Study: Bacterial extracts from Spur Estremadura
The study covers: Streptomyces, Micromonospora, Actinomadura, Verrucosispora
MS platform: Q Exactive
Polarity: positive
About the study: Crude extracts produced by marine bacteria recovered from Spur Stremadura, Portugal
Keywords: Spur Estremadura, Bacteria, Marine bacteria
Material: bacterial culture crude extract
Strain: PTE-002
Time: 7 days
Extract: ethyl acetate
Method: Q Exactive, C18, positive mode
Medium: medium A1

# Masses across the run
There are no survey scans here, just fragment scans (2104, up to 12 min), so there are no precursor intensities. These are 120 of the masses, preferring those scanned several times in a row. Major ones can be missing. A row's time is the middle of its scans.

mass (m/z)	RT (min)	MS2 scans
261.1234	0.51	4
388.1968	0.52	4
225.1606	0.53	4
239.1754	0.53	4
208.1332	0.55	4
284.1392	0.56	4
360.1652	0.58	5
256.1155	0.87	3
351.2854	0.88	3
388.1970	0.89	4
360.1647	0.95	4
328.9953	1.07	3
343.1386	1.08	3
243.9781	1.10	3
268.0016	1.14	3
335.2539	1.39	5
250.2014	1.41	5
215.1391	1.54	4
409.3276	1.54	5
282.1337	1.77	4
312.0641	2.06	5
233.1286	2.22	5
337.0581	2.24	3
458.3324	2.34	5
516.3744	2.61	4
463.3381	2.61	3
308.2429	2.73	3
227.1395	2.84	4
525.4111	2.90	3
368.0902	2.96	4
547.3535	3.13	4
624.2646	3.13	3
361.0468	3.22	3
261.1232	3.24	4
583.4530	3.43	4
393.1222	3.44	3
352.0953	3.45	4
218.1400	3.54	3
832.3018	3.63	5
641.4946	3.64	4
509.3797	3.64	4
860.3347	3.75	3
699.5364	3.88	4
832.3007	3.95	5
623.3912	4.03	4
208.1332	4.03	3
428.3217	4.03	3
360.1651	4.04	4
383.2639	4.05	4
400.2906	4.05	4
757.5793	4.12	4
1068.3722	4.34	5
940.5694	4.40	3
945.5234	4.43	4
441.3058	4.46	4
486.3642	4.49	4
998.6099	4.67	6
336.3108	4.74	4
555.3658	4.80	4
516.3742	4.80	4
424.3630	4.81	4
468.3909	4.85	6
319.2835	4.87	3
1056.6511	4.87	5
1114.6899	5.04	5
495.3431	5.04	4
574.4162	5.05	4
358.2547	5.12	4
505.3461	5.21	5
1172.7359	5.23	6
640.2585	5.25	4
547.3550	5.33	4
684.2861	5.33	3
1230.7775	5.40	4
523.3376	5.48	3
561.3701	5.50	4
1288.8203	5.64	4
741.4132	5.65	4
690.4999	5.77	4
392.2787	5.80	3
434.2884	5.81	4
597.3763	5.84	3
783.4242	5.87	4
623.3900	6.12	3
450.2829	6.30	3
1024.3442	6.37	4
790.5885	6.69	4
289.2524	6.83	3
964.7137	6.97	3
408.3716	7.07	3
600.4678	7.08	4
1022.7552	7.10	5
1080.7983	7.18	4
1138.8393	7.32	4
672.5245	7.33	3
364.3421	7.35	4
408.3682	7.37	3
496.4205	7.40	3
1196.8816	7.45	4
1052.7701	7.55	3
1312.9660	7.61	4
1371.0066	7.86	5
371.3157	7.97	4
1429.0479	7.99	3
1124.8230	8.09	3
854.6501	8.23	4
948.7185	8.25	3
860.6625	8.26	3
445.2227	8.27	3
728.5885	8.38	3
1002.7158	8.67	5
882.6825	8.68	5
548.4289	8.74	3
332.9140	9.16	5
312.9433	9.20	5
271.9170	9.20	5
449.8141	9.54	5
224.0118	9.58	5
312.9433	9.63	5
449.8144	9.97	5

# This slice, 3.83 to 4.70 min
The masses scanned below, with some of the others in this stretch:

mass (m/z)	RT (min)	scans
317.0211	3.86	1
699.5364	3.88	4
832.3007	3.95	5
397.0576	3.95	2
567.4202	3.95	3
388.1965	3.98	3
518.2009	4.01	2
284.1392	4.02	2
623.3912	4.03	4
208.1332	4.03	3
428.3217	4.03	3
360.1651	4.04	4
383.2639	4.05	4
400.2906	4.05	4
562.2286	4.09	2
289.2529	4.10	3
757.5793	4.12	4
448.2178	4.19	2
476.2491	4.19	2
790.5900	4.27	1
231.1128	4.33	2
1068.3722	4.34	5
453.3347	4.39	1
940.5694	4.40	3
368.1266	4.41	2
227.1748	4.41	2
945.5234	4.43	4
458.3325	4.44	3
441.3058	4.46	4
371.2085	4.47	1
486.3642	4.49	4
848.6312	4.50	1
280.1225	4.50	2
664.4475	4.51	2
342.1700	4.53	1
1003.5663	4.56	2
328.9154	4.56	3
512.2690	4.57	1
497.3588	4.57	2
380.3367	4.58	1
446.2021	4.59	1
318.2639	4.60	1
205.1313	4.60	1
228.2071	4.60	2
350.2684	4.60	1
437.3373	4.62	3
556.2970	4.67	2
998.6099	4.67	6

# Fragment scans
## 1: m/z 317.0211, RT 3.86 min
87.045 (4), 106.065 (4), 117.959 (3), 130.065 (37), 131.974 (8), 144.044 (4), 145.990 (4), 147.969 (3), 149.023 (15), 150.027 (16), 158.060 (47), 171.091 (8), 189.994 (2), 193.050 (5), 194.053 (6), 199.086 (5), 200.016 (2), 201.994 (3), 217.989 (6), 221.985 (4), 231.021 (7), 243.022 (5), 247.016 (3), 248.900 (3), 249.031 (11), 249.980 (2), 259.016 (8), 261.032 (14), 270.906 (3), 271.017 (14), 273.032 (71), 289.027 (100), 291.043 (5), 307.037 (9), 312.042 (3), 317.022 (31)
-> Best ion formula, uncertain: C16H10ClO5+. Confidence 0.58.
Annotated peaks: m/z 149.023 C8H5O3+; m/z 231.021 C13H8ClO2+; m/z 243.022 C14H8ClO2+; m/z 259.016 C14H8ClO3+; m/z 261.032 C14H10ClO3+; m/z 271.017 C15H8ClO3+; m/z 273.032 C15H10ClO3+; m/z 289.027 C15H10ClO4+; m/z 317.022 C16H10ClO5+ (precursor)

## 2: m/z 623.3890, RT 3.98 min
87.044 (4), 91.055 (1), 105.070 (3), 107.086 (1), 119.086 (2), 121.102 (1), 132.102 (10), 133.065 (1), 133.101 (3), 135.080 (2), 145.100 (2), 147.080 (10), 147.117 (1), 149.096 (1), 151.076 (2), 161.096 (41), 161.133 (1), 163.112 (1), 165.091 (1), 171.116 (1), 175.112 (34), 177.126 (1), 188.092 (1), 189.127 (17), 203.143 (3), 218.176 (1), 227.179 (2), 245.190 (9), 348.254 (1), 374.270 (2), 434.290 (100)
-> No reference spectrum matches. Candidate ion formulas, none certain: C33H55N2O9+, score 0.17. By mass alone: 132.102 C6H14NO2+.

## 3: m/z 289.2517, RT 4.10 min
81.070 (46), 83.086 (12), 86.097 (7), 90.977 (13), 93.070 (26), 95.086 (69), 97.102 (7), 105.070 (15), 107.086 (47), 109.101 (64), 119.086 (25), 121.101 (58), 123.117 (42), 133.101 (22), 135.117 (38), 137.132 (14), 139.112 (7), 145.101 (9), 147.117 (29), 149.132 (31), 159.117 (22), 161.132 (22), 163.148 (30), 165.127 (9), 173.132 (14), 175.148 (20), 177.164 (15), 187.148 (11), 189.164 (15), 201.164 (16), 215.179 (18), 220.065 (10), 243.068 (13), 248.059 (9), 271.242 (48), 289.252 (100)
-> Level 2: C20H34O2 | [M+H-H2O]+ | CC(=CCCC(C)C1CCC(C)C12CC=C(C)C(O)C2)CO.
Annotated peaks: m/z 81.070 C6H9+; m/z 83.086 C6H11+; m/z 93.070 C7H9+; m/z 95.086 C7H11+; m/z 105.070 C8H9+; m/z 107.086 C8H11+; m/z 109.101 C8H13+; m/z 119.086 C9H11+; m/z 121.101 C9H13+; m/z 123.117 C9H15+; m/z 133.101 C10H13+; m/z 135.117 C10H15+; m/z 137.132 C10H17+; m/z 139.112 C9H15O+; m/z 145.101 C11H13+; m/z 147.117 C11H15+; m/z 149.132 C11H17+; m/z 159.117 C12H15+; m/z 161.132 C12H17+; m/z 163.148 C12H19+; m/z 165.127 C11H17O+; m/z 173.132 C13H17+; m/z 175.148 C13H19+; m/z 177.164 C13H21+; m/z 187.148 C14H19+; m/z 189.164 C14H21+; m/z 201.164 C15H21+; m/z 215.179 C16H23+; m/z 271.242 C20H31+; m/z 289.252 C20H33O+ (precursor)

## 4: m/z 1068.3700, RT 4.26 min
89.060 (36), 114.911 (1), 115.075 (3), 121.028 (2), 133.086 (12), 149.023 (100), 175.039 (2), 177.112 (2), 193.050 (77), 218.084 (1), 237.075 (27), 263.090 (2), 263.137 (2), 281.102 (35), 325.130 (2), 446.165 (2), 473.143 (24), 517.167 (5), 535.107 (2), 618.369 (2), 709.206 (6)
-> Ion C52H62NO23+, likely [M+NH4]+ of C52H58O23; structure open. Confidence 0.74.
Ranked candidates for C52H58O23 [M+NH4]+: Cochphthester G, O=C(OCCOCCO)c1ccccc1C(=O)OCCOCCOC(=O)c1ccccc1C(=O)OCCOCCOC(=O)c1ccccc1C(=O)OCCOCCOC(=O)c1ccccc1C(=O)OCCOCCO (0.10); O=C(OCCO)c1ccccc1C(=O)OCCOCCOC(=O)c1ccccc1C(=O)OCCOCCOC(=O)c1ccccc1C(=O)OCCOCCOC(=O)c1ccccc1C(=O)OCCOCCOCCO (in silico) (0.04); not listed (0.86)
Annotated peaks: m/z 89.060 C4H9O2+; m/z 133.086 C6H13O3+; m/z 149.023 C8H5O3+; m/z 193.050 C10H9O4+; m/z 237.075 C12H13O5+; m/z 281.102 C14H17O6+; m/z 473.143 C24H25O10+; m/z 517.167 C33H25O6+

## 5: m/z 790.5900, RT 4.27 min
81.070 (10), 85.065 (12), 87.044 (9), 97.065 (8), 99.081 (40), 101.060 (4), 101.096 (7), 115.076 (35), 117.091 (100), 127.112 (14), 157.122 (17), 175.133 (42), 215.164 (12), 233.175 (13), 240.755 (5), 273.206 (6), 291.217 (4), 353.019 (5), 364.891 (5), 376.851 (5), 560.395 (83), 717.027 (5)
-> Ion C39H84NO14+, likely [M+NH4]+ of C39H80O14; structure open. Confidence 0.79. Likely class: Organooxygen compounds.
Ranked candidates for C39H80O14 [M+NH4]+: CC(O)COC(C)COC(C)COC(C)COC(C)COC(C)COC(C)COC(C)COC(C)COC(C)COC(C)COC(C)COC(C)CO (0.28); not listed (0.72)
Annotated peaks: m/z 81.070 C6H9+; m/z 85.065 C5H9O+; m/z 87.044 C4H7O2+; m/z 97.065 C6H9O+; m/z 99.081 C6H11O+; m/z 101.060 C5H9O2+; m/z 101.096 C6H13O+; m/z 115.076 C6H11O2+; m/z 117.091 C6H13O2+; m/z 127.112 C8H15O+; m/z 157.122 C9H17O2+; m/z 175.133 C9H19O3+; m/z 215.164 C12H23O3+; m/z 233.175 C12H25O4+; m/z 273.206 C15H29O4+; m/z 291.217 C15H31O5+

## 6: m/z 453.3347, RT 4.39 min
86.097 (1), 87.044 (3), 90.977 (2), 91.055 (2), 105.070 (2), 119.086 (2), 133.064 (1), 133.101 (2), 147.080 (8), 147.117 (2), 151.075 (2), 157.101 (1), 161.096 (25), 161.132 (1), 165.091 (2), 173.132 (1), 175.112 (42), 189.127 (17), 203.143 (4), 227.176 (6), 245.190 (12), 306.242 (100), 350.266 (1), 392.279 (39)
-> Best ion formula, uncertain: C30H45O3+. The call may need more than this one scan. Some main peaks are unassigned, so the spectrum may be mixed.

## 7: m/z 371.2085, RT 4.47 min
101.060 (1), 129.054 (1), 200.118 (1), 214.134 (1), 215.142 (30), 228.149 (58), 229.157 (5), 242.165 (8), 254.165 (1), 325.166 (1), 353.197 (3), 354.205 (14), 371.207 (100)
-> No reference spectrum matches. Candidate ion formulas, none certain: C20H27N4O3+, score 0.68. Top candidate: [M+H]+ of C20H26N4O3. If C20H27N4O3+: fragment formulas: 353.197 C20H25N4O2+, 242.165 C15H20N3+, 228.149 C14H18N3+.

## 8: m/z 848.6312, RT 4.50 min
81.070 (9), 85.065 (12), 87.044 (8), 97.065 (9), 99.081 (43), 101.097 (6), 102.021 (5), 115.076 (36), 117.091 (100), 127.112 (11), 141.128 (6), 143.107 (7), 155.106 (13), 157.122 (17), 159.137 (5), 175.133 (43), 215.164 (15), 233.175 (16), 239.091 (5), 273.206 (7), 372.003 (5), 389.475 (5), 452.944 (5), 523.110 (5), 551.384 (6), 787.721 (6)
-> [M+NH4]+ of C42H86O15; best candidate, uncertain: CC(O)COC(C)COC(C)COC(C)COC(C)COC(C)COC(C)COC(C)COC(C)COC(C)COC(C)COC(C)COC(C)COC(C)CO. Confidence 0.53.
Ranked candidates for C42H86O15 [M+NH4]+: CC(O)COC(C)COC(C)COC(C)COC(C)COC(C)COC(C)COC(C)COC(C)COC(C)COC(C)COC(C)COC(C)COC(C)CO (0.53); OCCCOCCCOCCCOCCCOCCCOCCCOCCCOCCCOCCCOCCCOCCCOCCCOCCCOCCCO (0.08); not listed (0.39)
Annotated peaks: m/z 81.070 C6H9+; m/z 85.065 C5H9O+; m/z 87.044 C4H7O2+; m/z 97.065 C6H9O+; m/z 99.081 C6H11O+; m/z 101.097 C6H13O+; m/z 115.076 C6H11O2+; m/z 117.091 C6H13O2+; m/z 127.112 C8H15O+; m/z 141.128 C9H17O+; m/z 143.107 C8H15O2+; m/z 155.106 C9H15O2+; m/z 157.122 C9H17O2+; m/z 159.137 C9H19O2+; m/z 175.133 C9H19O3+; m/z 215.164 C12H23O3+; m/z 233.175 C12H25O4+; m/z 239.091 C12H15O5+; m/z 273.206 C15H29O4+

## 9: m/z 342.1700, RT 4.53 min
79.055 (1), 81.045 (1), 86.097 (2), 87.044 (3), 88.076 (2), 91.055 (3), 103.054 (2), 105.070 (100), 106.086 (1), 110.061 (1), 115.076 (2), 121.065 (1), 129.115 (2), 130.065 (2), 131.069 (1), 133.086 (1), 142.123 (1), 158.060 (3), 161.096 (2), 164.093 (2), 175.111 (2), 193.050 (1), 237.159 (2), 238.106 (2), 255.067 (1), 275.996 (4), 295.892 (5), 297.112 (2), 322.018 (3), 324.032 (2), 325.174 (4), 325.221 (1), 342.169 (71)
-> Best ion formula, uncertain: C20H24NO4+. Confidence 0.81.
Annotated peaks: m/z 105.070 C8H9+; m/z 342.169 C20H24NO4+ (precursor)

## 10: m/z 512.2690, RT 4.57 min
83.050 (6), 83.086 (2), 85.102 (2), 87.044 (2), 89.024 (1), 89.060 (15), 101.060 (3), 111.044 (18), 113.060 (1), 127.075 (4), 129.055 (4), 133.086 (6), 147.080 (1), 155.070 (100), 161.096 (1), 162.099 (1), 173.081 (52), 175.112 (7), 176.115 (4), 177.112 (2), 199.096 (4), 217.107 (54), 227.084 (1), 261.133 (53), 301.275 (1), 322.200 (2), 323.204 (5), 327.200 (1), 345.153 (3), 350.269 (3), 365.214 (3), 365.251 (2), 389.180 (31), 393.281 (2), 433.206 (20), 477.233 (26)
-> Best ion formula, uncertain: C22H42NO12+. Confidence 0.55.
Ranked candidates for C22H38O12 [M+NH4]+: O=C(CCCCC(=O)OCCOC(=O)CCCCC(=O)OCCOCCO)OCCOCCO (in silico) (0.15); not listed (0.85)
Annotated peaks: m/z 83.050 C5H7O+; m/z 89.060 C4H9O2+; m/z 111.044 C6H7O2+; m/z 133.086 C6H13O3+; m/z 155.070 C8H11O3+; m/z 173.081 C8H13O4+; m/z 175.112 C12H15O+; m/z 199.096 C10H15O4+; m/z 217.107 C10H17O5+; m/z 261.133 C12H21O6+; m/z 433.206 C20H33O10+; m/z 477.233 C22H37O11+

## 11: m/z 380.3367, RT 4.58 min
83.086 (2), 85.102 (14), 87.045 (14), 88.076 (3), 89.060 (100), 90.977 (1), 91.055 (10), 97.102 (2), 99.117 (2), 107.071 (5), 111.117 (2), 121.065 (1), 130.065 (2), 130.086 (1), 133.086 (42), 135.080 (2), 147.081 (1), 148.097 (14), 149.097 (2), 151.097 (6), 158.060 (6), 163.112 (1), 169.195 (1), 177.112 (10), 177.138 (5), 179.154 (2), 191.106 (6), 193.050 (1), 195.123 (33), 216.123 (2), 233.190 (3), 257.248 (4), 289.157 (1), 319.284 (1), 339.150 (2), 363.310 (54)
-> Likely 3,6,9,12-Tetraoxatetracosan-1-ol, CCCCCCCCCCCCOCCOCCOCCOCCO or a close isomer (C20H42O5, [M+NH4]+). Confidence 0.88.
Ranked candidates for C20H42O5 [M+NH4]+: 3,6,9,12-Tetraoxatetracosan-1-ol, CCCCCCCCCCCCOCCOCCOCCOCCO (0.40); 2-[2-[2-[2-(3-methylundecoxy)ethoxy]ethoxy]ethoxy]ethanol, CCCCCCCCC(C)CCOCCOCCOCCOCCO (0.06); not listed (0.54)
Annotated peaks: m/z 85.102 C6H13+; m/z 87.045 C4H7O2+; m/z 91.055 C7H7+; m/z 107.071 C4H11O3+; m/z 151.097 C6H15O4+; m/z 195.123 C8H19O5+; m/z 363.310 C20H43O5+

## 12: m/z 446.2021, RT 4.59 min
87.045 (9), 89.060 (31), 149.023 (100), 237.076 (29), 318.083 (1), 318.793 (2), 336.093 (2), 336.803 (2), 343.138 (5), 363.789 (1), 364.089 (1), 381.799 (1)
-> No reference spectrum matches. Candidate ion formulas, none certain: C20H32NO10+, score 0.86. Top candidate: [M+NH4]+ of C20H28O10. If C20H32NO10+: fragments: 343.138 C16H23O8+, 237.076 C12H13O5+, 149.023 C8H5O3+, 89.060 C4H9O2+, 87.045 C4H7O2+.

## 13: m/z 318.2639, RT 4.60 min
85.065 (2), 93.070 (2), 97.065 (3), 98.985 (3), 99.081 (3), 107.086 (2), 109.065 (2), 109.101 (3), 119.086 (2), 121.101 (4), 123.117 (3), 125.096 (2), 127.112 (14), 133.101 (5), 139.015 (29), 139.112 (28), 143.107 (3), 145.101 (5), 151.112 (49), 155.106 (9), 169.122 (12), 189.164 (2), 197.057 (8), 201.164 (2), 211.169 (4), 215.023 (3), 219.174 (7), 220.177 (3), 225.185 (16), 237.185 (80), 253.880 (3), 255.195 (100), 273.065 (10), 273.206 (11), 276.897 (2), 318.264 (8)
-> Ion C17H36NO4+, likely [M+NH4]+ of C17H32O4; structure open. Confidence 0.83.
Annotated peaks: m/z 121.101 C9H13+; m/z 127.112 C8H15O+; m/z 133.101 C10H13+; m/z 139.112 C9H15O+; m/z 145.101 C11H13+; m/z 151.112 C10H15O+; m/z 155.106 C9H15O2+; m/z 169.122 C10H17O2+; m/z 219.174 C15H23O+; m/z 225.185 C14H25O2+; m/z 237.185 C15H25O2+; m/z 255.195 C15H27O3+; m/z 273.206 C15H29O4+; m/z 318.264 C17H36NO4+ (precursor)

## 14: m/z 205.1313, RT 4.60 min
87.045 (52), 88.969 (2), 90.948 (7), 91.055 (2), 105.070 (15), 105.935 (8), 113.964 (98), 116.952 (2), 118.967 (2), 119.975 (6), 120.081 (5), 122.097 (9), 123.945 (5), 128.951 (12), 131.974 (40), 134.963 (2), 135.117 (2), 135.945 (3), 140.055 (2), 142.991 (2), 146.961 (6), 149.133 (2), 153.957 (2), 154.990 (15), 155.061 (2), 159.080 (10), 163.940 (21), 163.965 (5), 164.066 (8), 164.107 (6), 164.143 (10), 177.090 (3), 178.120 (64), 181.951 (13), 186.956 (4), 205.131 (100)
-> Likely inorganic or metal-containing ion. A better scan would help confirm this. Confidence 0.78.

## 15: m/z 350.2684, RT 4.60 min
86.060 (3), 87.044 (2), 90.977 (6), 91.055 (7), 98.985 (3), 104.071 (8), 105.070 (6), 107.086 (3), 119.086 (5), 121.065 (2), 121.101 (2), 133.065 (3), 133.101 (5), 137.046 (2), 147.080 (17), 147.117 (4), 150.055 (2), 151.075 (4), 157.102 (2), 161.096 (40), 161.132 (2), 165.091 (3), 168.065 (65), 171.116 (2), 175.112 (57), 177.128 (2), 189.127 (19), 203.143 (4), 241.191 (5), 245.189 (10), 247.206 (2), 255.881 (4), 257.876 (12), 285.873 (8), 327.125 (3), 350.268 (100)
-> Best ion formula, uncertain: C21H36NO3+. Confidence 0.77.
Annotated peaks: m/z 86.060 C4H8NO+; m/z 91.055 C7H7+; m/z 104.071 C4H10NO2+; m/z 105.070 C8H9+; m/z 107.086 C8H11+; m/z 119.086 C9H11+; m/z 133.101 C10H13+; m/z 147.080 C10H11O+; m/z 147.117 C11H15+; m/z 151.075 C9H11O2+; m/z 161.096 C11H13O+; m/z 165.091 C10H13O2+; m/z 168.065 C8H10NO3+; m/z 175.112 C12H15O+; m/z 189.127 C13H17O+; m/z 203.143 C14H19O+; m/z 245.189 C17H25O+; m/z 350.268 C21H36NO3+ (precursor)

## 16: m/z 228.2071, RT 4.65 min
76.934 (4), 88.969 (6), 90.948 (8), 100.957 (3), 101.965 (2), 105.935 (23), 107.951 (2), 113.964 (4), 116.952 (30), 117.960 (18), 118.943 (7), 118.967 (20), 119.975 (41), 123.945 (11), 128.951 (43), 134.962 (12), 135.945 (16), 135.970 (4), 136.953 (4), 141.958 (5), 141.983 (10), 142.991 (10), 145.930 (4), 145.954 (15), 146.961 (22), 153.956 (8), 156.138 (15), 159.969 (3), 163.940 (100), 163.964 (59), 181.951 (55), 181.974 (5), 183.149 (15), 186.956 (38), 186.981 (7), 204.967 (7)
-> Likely inorganic or metal-containing ion. Confidence 0.80.

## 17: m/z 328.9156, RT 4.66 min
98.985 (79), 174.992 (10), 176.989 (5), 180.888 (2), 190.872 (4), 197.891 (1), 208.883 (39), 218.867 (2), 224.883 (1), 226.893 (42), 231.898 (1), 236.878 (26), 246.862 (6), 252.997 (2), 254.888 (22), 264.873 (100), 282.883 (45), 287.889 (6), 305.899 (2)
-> Likely inorganic or metal-containing ion. Confidence 0.80.

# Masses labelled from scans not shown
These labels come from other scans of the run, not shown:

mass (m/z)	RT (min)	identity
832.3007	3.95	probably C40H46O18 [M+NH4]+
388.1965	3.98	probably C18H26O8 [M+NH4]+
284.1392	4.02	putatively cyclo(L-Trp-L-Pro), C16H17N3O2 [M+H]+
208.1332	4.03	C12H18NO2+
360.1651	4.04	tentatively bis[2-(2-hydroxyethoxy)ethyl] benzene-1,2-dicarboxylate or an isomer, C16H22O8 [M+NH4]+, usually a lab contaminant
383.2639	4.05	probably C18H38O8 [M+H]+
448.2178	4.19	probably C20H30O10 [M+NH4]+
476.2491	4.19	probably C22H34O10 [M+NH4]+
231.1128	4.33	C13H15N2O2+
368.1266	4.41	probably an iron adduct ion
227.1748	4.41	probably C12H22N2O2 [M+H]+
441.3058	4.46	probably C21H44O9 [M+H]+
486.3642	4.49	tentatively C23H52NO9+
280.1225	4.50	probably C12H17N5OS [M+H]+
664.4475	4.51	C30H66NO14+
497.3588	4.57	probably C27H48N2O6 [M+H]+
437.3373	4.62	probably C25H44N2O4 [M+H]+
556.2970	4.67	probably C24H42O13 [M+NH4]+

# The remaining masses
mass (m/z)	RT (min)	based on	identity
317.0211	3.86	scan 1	tentatively C16H10ClO5+
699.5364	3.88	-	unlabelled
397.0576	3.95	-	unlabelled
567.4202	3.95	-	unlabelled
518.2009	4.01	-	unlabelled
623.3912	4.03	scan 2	unlabelled
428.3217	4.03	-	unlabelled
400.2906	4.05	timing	probably [M+NH4]+ of the molecule that gives 383.2639 (C18H38O8)
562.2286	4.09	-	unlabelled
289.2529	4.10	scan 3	putatively CC(=CCCC(C)C1CCC(C)C12CC=C(C)C(O)C2)CO, C20H34O2 [M+H-H2O]+
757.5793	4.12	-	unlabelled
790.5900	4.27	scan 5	probably C39H80O14 [M+NH4]+
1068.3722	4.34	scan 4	probably C52H58O23 [M+NH4]+
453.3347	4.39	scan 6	tentatively C30H45O3+ (the spectrum may be mixed)
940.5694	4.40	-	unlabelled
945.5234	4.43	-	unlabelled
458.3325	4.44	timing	probably [M+NH4]+ of the molecule that gives 441.3058 (C21H44O9)
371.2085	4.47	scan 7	unlabelled
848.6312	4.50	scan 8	tentatively CC(O)COC(C)COC(C)COC(C)COC(C)COC(C)COC(C)COC(C)COC(C)COC(C)COC(C)COC(C)COC(C)COC(C)CO, C42H86O15 [M+NH4]+, usually a lab contaminant
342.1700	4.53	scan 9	tentatively C20H24NO4+
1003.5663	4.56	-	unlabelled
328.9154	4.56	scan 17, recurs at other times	probably an inorganic or metal-containing ion (perhaps background, or a peak's tail)
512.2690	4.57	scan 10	tentatively C22H42NO12+
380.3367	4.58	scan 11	likely 3,6,9,12-Tetraoxatetracosan-1-ol or an isomer, C20H42O5 [M+NH4]+, usually a lab contaminant
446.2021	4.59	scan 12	unlabelled
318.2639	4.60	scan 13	probably C17H32O4 [M+NH4]+
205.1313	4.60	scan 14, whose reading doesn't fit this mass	unlabelled
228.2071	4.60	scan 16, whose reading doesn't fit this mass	unlabelled
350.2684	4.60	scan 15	tentatively C21H36NO3+
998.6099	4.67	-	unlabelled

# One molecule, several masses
- At 4.05 min, 2 masses probably come from one molecule, C18H38O8: 383.2639 [M+H]+ and 400.2906 [M+NH4]+.
- At 4.46 min, 2 masses probably come from one molecule, C21H44O9: 441.3058 [M+H]+ and 458.3325 [M+NH4]+.